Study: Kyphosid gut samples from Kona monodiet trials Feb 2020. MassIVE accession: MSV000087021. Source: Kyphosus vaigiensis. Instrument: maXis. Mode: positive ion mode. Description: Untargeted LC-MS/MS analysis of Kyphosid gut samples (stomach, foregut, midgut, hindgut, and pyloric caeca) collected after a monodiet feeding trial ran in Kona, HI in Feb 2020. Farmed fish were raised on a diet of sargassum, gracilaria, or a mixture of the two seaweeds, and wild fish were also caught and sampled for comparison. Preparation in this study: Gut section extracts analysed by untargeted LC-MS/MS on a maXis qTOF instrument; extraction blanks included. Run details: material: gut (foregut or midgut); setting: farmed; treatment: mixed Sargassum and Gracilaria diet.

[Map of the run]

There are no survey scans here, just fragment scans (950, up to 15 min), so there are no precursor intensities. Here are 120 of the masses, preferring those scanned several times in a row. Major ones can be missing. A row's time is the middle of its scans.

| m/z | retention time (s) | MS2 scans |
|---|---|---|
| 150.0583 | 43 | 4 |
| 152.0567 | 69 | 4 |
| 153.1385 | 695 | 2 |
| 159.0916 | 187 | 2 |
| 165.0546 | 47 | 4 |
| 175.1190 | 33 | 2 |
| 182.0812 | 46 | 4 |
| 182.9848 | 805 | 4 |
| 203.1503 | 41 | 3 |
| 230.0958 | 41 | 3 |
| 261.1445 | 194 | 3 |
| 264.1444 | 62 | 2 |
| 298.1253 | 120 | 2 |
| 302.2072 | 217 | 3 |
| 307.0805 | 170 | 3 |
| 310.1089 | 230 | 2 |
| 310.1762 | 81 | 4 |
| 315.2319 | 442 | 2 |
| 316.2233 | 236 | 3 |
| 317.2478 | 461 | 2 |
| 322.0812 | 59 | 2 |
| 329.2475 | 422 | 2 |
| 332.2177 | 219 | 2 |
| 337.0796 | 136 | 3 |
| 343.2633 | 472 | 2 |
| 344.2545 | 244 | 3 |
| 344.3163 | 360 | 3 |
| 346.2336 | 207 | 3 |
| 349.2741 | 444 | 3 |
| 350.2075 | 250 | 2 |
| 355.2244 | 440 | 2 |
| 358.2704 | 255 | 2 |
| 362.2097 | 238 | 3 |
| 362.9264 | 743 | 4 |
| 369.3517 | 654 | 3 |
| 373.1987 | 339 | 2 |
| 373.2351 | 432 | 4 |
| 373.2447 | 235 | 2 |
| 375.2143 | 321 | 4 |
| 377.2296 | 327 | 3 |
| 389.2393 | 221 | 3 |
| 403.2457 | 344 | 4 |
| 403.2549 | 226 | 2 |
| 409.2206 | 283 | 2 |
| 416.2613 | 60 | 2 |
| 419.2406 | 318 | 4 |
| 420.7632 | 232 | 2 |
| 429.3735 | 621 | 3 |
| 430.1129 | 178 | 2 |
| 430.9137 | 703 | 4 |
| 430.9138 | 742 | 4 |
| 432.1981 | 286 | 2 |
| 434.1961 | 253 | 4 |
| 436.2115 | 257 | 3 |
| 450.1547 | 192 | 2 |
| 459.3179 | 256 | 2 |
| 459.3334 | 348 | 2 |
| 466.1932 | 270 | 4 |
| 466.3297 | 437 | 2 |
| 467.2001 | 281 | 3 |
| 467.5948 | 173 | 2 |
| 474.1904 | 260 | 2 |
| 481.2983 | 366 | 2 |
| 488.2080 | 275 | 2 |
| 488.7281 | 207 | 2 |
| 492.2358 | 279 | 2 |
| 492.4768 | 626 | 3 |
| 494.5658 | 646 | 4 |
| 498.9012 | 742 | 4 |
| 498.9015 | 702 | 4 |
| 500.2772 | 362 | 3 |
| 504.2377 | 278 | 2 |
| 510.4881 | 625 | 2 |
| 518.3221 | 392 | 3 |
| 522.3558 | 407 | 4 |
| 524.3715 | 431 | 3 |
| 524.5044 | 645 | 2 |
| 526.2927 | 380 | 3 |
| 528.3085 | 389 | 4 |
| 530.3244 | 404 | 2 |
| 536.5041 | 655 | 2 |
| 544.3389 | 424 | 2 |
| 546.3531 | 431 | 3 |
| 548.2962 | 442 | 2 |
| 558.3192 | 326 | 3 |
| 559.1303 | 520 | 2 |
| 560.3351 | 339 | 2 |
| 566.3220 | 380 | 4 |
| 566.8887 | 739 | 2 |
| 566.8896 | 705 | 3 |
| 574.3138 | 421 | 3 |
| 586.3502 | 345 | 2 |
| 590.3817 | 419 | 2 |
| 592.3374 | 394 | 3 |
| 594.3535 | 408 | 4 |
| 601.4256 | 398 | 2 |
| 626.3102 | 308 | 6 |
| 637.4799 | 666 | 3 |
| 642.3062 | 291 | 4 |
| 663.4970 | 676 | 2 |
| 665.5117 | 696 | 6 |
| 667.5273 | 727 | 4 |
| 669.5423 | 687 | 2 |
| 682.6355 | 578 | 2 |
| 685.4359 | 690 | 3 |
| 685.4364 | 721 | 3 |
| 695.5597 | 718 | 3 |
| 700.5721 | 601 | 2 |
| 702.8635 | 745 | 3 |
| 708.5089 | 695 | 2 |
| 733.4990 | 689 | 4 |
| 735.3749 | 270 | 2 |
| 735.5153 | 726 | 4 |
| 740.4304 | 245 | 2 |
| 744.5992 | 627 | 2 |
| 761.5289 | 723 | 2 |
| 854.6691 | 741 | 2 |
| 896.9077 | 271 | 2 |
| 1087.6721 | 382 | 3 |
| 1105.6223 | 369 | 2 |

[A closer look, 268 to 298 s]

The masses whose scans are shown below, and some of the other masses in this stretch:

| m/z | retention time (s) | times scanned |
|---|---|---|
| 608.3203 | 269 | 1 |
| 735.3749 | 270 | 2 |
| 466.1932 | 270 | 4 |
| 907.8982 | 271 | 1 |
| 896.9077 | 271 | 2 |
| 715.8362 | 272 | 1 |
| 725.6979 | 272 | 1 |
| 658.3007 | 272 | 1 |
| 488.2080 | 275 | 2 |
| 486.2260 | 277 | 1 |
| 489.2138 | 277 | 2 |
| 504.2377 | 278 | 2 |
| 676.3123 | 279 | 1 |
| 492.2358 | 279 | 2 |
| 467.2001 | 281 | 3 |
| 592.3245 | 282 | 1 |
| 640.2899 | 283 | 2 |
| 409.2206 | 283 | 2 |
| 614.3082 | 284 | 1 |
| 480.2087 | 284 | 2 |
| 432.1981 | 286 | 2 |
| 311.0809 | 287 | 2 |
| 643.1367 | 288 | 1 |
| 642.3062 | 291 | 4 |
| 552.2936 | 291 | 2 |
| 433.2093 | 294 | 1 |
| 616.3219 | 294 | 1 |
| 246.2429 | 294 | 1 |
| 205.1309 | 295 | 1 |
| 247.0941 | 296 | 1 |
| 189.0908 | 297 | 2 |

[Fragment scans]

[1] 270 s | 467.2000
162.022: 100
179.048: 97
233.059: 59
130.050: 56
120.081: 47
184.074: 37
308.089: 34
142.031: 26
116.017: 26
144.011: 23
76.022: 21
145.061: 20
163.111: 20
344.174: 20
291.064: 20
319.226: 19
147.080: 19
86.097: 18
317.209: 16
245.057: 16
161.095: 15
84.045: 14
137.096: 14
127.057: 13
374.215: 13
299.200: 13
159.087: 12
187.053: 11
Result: Fragments with one fitting formula: 145.061 C5H9N2O3+, 137.096 C9H13O+, 130.050 C5H8NO3+, 120.081 C8H10N+, 86.097 C5H12N+. No confident formula. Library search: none.

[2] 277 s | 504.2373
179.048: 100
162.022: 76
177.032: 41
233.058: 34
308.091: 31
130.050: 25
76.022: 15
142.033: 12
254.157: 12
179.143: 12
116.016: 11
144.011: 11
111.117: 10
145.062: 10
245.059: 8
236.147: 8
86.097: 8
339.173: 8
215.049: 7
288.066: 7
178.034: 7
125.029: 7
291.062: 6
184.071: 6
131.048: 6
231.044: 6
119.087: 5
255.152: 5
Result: Likely formula C22H37N3O8S ([M+H]+, ion C22H38N3O8S+). Confidence 0.71.
Peak assignments:
  m/z 339.173 C17H27N2O3S+
  m/z 308.091 C10H18N3O6S+
  m/z 288.066 C10H14N3O5S+
  m/z 255.152 C13H23N2OS+
  m/z 254.157 C14H24NOS+
  m/z 245.059 C9H13N2O4S+
  m/z 236.147 C14H22NS+
  m/z 184.071 C7H10N3O3+
  m/z 179.143 C12H19O+
  m/z 179.048 C5H11N2O3S+
  m/z 177.032 C5H9N2O3S+
  m/z 162.022 C5H8NO3S+
  m/z 145.062 C5H9N2O3+
  m/z 144.011 C5H6NO2S+
  m/z 142.033 C6H8NOS+
  m/z 130.050 C5H8NO3+
  m/z 119.087 C9H11+
  m/z 116.016 C4H6NOS+
  m/z 111.117 C8H15+
  m/z 86.097 C5H12N+
  m/z 76.022 C2H6NS+

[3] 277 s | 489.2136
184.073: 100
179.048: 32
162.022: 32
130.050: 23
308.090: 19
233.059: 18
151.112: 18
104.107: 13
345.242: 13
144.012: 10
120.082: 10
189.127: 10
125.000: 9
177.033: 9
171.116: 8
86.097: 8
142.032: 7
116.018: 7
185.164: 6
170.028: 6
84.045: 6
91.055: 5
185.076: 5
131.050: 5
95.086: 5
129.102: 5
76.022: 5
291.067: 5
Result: Fragments with one fitting formula: 151.112 C10H15O+, 130.050 C5H8NO3+, 104.107 C5H14NO+, 86.097 C5H12N+, 84.045 C4H6NO+. No confident formula. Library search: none.

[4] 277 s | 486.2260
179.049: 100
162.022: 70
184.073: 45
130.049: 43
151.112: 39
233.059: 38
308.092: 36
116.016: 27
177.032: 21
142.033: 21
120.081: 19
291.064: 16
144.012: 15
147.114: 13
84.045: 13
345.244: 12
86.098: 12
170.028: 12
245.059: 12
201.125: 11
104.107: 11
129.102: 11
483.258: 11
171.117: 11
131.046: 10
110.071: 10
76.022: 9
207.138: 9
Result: Elutes with scan 2, and together they fit one molecule, C22H37N3O8S, as [M+H]+ there and [M+H-H2O]+ here. Without that clue: Fragments with one fitting formula: 171.117 C13H15+, 151.112 C10H15O+, 129.102 C6H13N2O+, 120.081 C8H10N+, 104.107 C5H14NO+. No confident formula. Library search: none.

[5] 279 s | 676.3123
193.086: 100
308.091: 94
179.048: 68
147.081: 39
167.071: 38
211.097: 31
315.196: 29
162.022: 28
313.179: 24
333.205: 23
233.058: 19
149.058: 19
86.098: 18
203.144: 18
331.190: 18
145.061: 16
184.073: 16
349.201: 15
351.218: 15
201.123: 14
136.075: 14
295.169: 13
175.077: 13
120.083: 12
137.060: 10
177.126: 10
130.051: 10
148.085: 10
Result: Fragments with one fitting formula: 167.071 C9H11O3+, 145.061 C5H9N2O3+. No confident formula. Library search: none.

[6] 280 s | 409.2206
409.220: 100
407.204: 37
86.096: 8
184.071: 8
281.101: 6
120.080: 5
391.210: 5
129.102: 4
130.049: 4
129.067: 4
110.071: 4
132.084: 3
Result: Mass differences fit H2O to 391.210. Fragments with one fitting formula: 129.102 C6H13N2O+, 120.080 C8H10N+, 110.071 C5H8N3+, 86.096 C5H12N+. No confident formula. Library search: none.

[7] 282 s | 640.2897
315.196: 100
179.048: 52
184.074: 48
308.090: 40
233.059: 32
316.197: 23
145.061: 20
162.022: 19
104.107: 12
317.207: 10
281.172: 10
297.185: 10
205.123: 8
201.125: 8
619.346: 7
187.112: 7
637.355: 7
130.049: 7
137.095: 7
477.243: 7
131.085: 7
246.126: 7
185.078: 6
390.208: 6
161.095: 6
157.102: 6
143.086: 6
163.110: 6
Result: Fragments with one fitting formula: 143.086 C11H11+, 104.107 C5H14NO+. No confident formula. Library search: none.

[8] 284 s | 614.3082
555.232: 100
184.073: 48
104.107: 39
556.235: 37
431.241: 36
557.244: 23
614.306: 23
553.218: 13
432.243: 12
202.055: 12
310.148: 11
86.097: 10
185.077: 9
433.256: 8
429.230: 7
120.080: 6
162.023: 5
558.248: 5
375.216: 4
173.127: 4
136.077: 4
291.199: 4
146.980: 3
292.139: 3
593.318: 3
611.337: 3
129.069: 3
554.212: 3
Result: Tentative composition C28H50NNaO10P+. Another ion of the same compound would help confirm this. Confidence 0.51.
Peak assignments:
  m/z 614.306 C28H50NNaO10P+ precursor
  m/z 555.232 C25H41NaO10P+
  m/z 120.080 C8H10N+
  m/z 104.107 C5H14NO+
  m/z 86.097 C5H12N+

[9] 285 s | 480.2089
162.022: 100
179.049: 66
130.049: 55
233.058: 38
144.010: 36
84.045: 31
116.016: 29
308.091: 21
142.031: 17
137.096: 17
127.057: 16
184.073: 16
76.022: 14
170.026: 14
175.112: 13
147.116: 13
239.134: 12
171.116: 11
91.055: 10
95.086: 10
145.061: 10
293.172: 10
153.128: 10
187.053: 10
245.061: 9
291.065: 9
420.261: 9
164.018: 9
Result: Fragments with one fitting formula: 145.061 C5H9N2O3+, 137.096 C9H13O+, 84.045 C4H6NO+. No confident formula. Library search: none.

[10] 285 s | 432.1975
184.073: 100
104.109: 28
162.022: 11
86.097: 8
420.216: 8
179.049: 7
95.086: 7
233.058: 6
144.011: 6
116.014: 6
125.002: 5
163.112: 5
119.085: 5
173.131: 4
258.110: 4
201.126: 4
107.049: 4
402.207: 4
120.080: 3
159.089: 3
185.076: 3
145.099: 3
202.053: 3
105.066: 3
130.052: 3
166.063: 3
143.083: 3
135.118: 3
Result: Fragments with one fitting formula: 163.112 C11H15O+, 95.086 C7H11+. Formula candidates: C18H30N3O9+ 0.09. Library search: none.

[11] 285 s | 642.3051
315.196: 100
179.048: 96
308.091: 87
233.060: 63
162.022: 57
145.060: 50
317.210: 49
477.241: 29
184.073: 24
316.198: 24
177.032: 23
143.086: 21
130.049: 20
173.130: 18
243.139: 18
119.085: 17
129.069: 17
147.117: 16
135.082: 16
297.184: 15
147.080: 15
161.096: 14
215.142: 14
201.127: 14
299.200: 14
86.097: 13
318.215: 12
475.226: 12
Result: Likely formula C30H47N3O10S ([M+H]+, ion C30H48N3O10S+). Confidence 0.71. Class: Carboxylic acids and derivatives. A better scan would help confirm this.
Peak assignments:
  m/z 477.241 C25H37N2O5S+
  m/z 475.226 C25H35N2O5S+
  m/z 317.210 C18H27N3O2+•
  m/z 315.196 C20H27O3+
  m/z 299.200 C20H27O2+
  m/z 215.142 C15H19O+
  m/z 201.127 C14H17O+
  m/z 162.022 C5H8NO3S+
  m/z 161.096 C11H13O+
  m/z 147.117 C11H15+
  m/z 147.080 C10H11O+
  m/z 145.060 C5H9N2O3+
  m/z 143.086 C11H11+
  m/z 130.049 C5H8NO3+
  m/z 119.085 C9H11+
  m/z 86.097 C5H12N+

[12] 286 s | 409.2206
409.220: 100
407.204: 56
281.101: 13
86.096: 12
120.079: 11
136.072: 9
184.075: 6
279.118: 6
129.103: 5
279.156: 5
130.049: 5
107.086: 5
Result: Fragments with one fitting formula: 129.103 C6H13N2O+, 107.086 C8H11+, 86.096 C5H12N+. No confident formula. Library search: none.

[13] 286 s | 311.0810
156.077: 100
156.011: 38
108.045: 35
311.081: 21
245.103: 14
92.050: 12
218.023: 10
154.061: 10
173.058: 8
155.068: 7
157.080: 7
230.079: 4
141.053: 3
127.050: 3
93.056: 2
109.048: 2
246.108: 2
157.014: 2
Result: [M+H]+ of C12H14N4O4S, probably Sulfadimethoxine, COc1cc(NS(=O)(=O)c2ccc(N)cc2)nc(OC)n1. Confidence 0.79.
Peak assignments:
  m/z 311.081 C12H15N4O4S+ precursor
  m/z 245.103 C12H13N4O2+
  m/z 218.023 C6H8N3O4S+ (*S(=O)(=O)Nc1cc(OC)nc(OC)n1)
  m/z 156.077 C6H10N3O2+ (*Nc1cc(OC)nc(OC)n1)
  m/z 156.011 C6H6NO2S+ (*S(=O)(=O)c1ccc(N)cc1)
  m/z 154.061 C6H8N3O2+ (*Nc1cc(OC)nc(OC)n1)
  m/z 108.045 C6H6NO+
  m/z 92.050 C6H6N+ (*c1ccc(N)cc1)
Candidates for C12H14N4O4S [M+H]+, with the chance of each:
  Sulfadimethoxine, COc1cc(NS(=O)(=O)c2ccc(N)cc2)nc(OC)n1 79%
  sulphamoprine, COc1cc(OC)nc(NS(=O)(=O)c2ccc(N)cc2)n1 9%
  Sulfadoxine, COc1ncnc(NS(=O)(=O)c2ccc(N)cc2)c1OC 5%
  something else 7%

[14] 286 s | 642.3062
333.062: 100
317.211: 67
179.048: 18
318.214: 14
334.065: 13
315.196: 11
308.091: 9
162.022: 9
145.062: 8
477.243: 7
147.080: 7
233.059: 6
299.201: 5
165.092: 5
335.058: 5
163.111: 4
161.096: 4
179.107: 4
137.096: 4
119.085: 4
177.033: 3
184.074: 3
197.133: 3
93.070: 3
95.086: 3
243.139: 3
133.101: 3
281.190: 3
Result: Composition C30H48N3O10S+; not identified further. Confidence 0.90. Class: Carboxylic acids and derivatives. A better scan would help confirm this.
Peak assignments:
  m/z 477.243 C25H37N2O5S+
  m/z 335.058 C16H15O6S+
  m/z 333.062 C11H15N3O7S+•
  m/z 317.211 C20H29O3+
  m/z 315.196 C20H27O3+
  m/z 308.091 C10H18N3O6S+
  m/z 299.201 C20H27O2+
  m/z 165.092 C10H13O2+
  m/z 163.111 C11H15O+
  m/z 162.022 C5H8NO3S+
  m/z 161.096 C11H13O+
  m/z 147.080 C10H11O+
  m/z 145.062 C5H9N2O3+

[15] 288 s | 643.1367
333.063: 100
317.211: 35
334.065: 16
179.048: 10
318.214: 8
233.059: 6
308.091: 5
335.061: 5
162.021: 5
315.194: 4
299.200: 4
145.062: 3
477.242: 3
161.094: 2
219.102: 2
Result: Elutes with scan 13, and together they fit one molecule, C12H14N4O4S, as [M+H]+ there and [2M+Na]+ here. So this ion is probably C24H28N8NaO8S2+.
Peak assignments:
  m/z 179.048 C5H11N2O3S+

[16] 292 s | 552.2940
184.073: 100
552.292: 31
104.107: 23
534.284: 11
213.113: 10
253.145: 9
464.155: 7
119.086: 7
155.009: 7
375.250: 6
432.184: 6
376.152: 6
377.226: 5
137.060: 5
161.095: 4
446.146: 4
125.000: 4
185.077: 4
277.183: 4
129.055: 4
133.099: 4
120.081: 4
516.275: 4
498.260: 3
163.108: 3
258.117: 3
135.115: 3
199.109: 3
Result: Mass differences fit H2O to 534.284. Fragments with one fitting formula: 104.107 C5H14NO+. No confident formula. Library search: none.

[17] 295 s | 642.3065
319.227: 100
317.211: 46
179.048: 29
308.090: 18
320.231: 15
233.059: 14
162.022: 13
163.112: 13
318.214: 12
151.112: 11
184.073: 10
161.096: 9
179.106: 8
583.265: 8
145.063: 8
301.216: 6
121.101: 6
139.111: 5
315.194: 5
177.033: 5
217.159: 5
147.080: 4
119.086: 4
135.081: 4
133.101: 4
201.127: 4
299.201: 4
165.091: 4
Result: Likely formula C30H47N3O10S ([M+H]+, ion C30H48N3O10S+). Confidence 0.76.
Peak assignments:
  m/z 319.227 C20H31O3+
  m/z 317.211 C20H29O3+
  m/z 308.090 C10H18N3O6S+
  m/z 301.216 C20H29O2+
  m/z 299.201 C20H27O2+
  m/z 233.059 C8H13N2O4S+
  m/z 217.159 C15H21O+
  m/z 201.127 C14H17O+
  m/z 165.091 C10H13O2+
  m/z 163.112 C11H15O+
  m/z 162.022 C5H8NO3S+
  m/z 161.096 C11H13O+
  m/z 151.112 C10H15O+
  m/z 147.080 C10H11O+
  m/z 139.111 C9H15O+
  m/z 135.081 C9H11O+
  m/z 133.101 C10H13+
  m/z 121.101 C9H13+
  m/z 119.086 C9H11+

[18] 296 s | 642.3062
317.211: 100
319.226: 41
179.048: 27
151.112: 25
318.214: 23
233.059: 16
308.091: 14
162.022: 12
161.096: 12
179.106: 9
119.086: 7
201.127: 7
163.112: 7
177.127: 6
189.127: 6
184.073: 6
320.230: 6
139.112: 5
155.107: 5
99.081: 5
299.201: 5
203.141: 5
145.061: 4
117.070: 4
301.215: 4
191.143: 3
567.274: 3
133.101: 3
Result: Likely formula C30H47N3O10S ([M+H]+, ion C30H48N3O10S+). Confidence 0.76.
Peak assignments:
  m/z 319.226 C20H31O3+
  m/z 317.211 C20H29O3+
  m/z 308.091 C10H18N3O6S+
  m/z 299.201 C20H27O2+
  m/z 201.127 C14H17O+
  m/z 189.127 C13H17O+
  m/z 179.106 C11H15O2+
  m/z 177.127 C12H17O+
  m/z 163.112 C11H15O+
  m/z 162.022 C5H8NO3S+
  m/z 161.096 C11H13O+
  m/z 155.107 C9H15O2+
  m/z 151.112 C10H15O+
  m/z 145.061 C5H9N2O3+
  m/z 139.112 C9H15O+
  m/z 119.086 C9H11+
  m/z 99.081 C6H11O+

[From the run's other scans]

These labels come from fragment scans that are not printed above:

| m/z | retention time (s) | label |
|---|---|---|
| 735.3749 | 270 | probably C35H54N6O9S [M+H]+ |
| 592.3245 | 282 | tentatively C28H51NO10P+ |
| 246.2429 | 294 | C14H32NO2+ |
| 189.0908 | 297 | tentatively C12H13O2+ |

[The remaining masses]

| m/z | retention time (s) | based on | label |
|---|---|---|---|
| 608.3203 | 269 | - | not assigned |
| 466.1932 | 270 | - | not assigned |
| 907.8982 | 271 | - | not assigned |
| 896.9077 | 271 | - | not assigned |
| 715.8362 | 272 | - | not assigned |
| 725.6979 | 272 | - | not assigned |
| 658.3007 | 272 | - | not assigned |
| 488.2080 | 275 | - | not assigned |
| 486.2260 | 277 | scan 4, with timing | probably [M+H-H2O]+ of the molecule that gives 504.2377 (C22H37N3O8S) |
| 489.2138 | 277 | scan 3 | not assigned |
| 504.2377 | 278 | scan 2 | probably C22H37N3O8S [M+H]+ |
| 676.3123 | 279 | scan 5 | not assigned |
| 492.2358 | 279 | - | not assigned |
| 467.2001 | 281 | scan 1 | not assigned |
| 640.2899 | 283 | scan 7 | not assigned |
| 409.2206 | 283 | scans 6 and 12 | not assigned |
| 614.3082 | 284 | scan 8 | tentatively C28H50NNaO10P+ |
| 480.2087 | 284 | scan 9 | not assigned |
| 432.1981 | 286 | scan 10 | not assigned |
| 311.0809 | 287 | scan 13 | likely Sulfadimethoxine, C12H14N4O4S [M+H]+, often an added standard |
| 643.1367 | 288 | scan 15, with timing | probably [2M+Na]+ of the molecule that gives 311.0809 (likely Sulfadimethoxine), often an added standard |
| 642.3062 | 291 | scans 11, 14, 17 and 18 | probably C30H47N3O10S [M+H]+ |
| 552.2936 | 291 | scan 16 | not assigned |
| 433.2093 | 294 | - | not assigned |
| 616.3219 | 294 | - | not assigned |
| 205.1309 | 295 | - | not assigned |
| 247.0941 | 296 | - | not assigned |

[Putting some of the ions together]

- At 278 s, 2 masses probably come from one molecule, C22H37N3O8S: 504.2377 [M+H]+ and 486.2260 [M+H-H2O]+.
- At 287 s, 2 masses probably come from one molecule, likely Sulfadimethoxine (C12H14N4O4S), often an added standard: 311.0809 [M+H]+ and 643.1367 [2M+Na]+.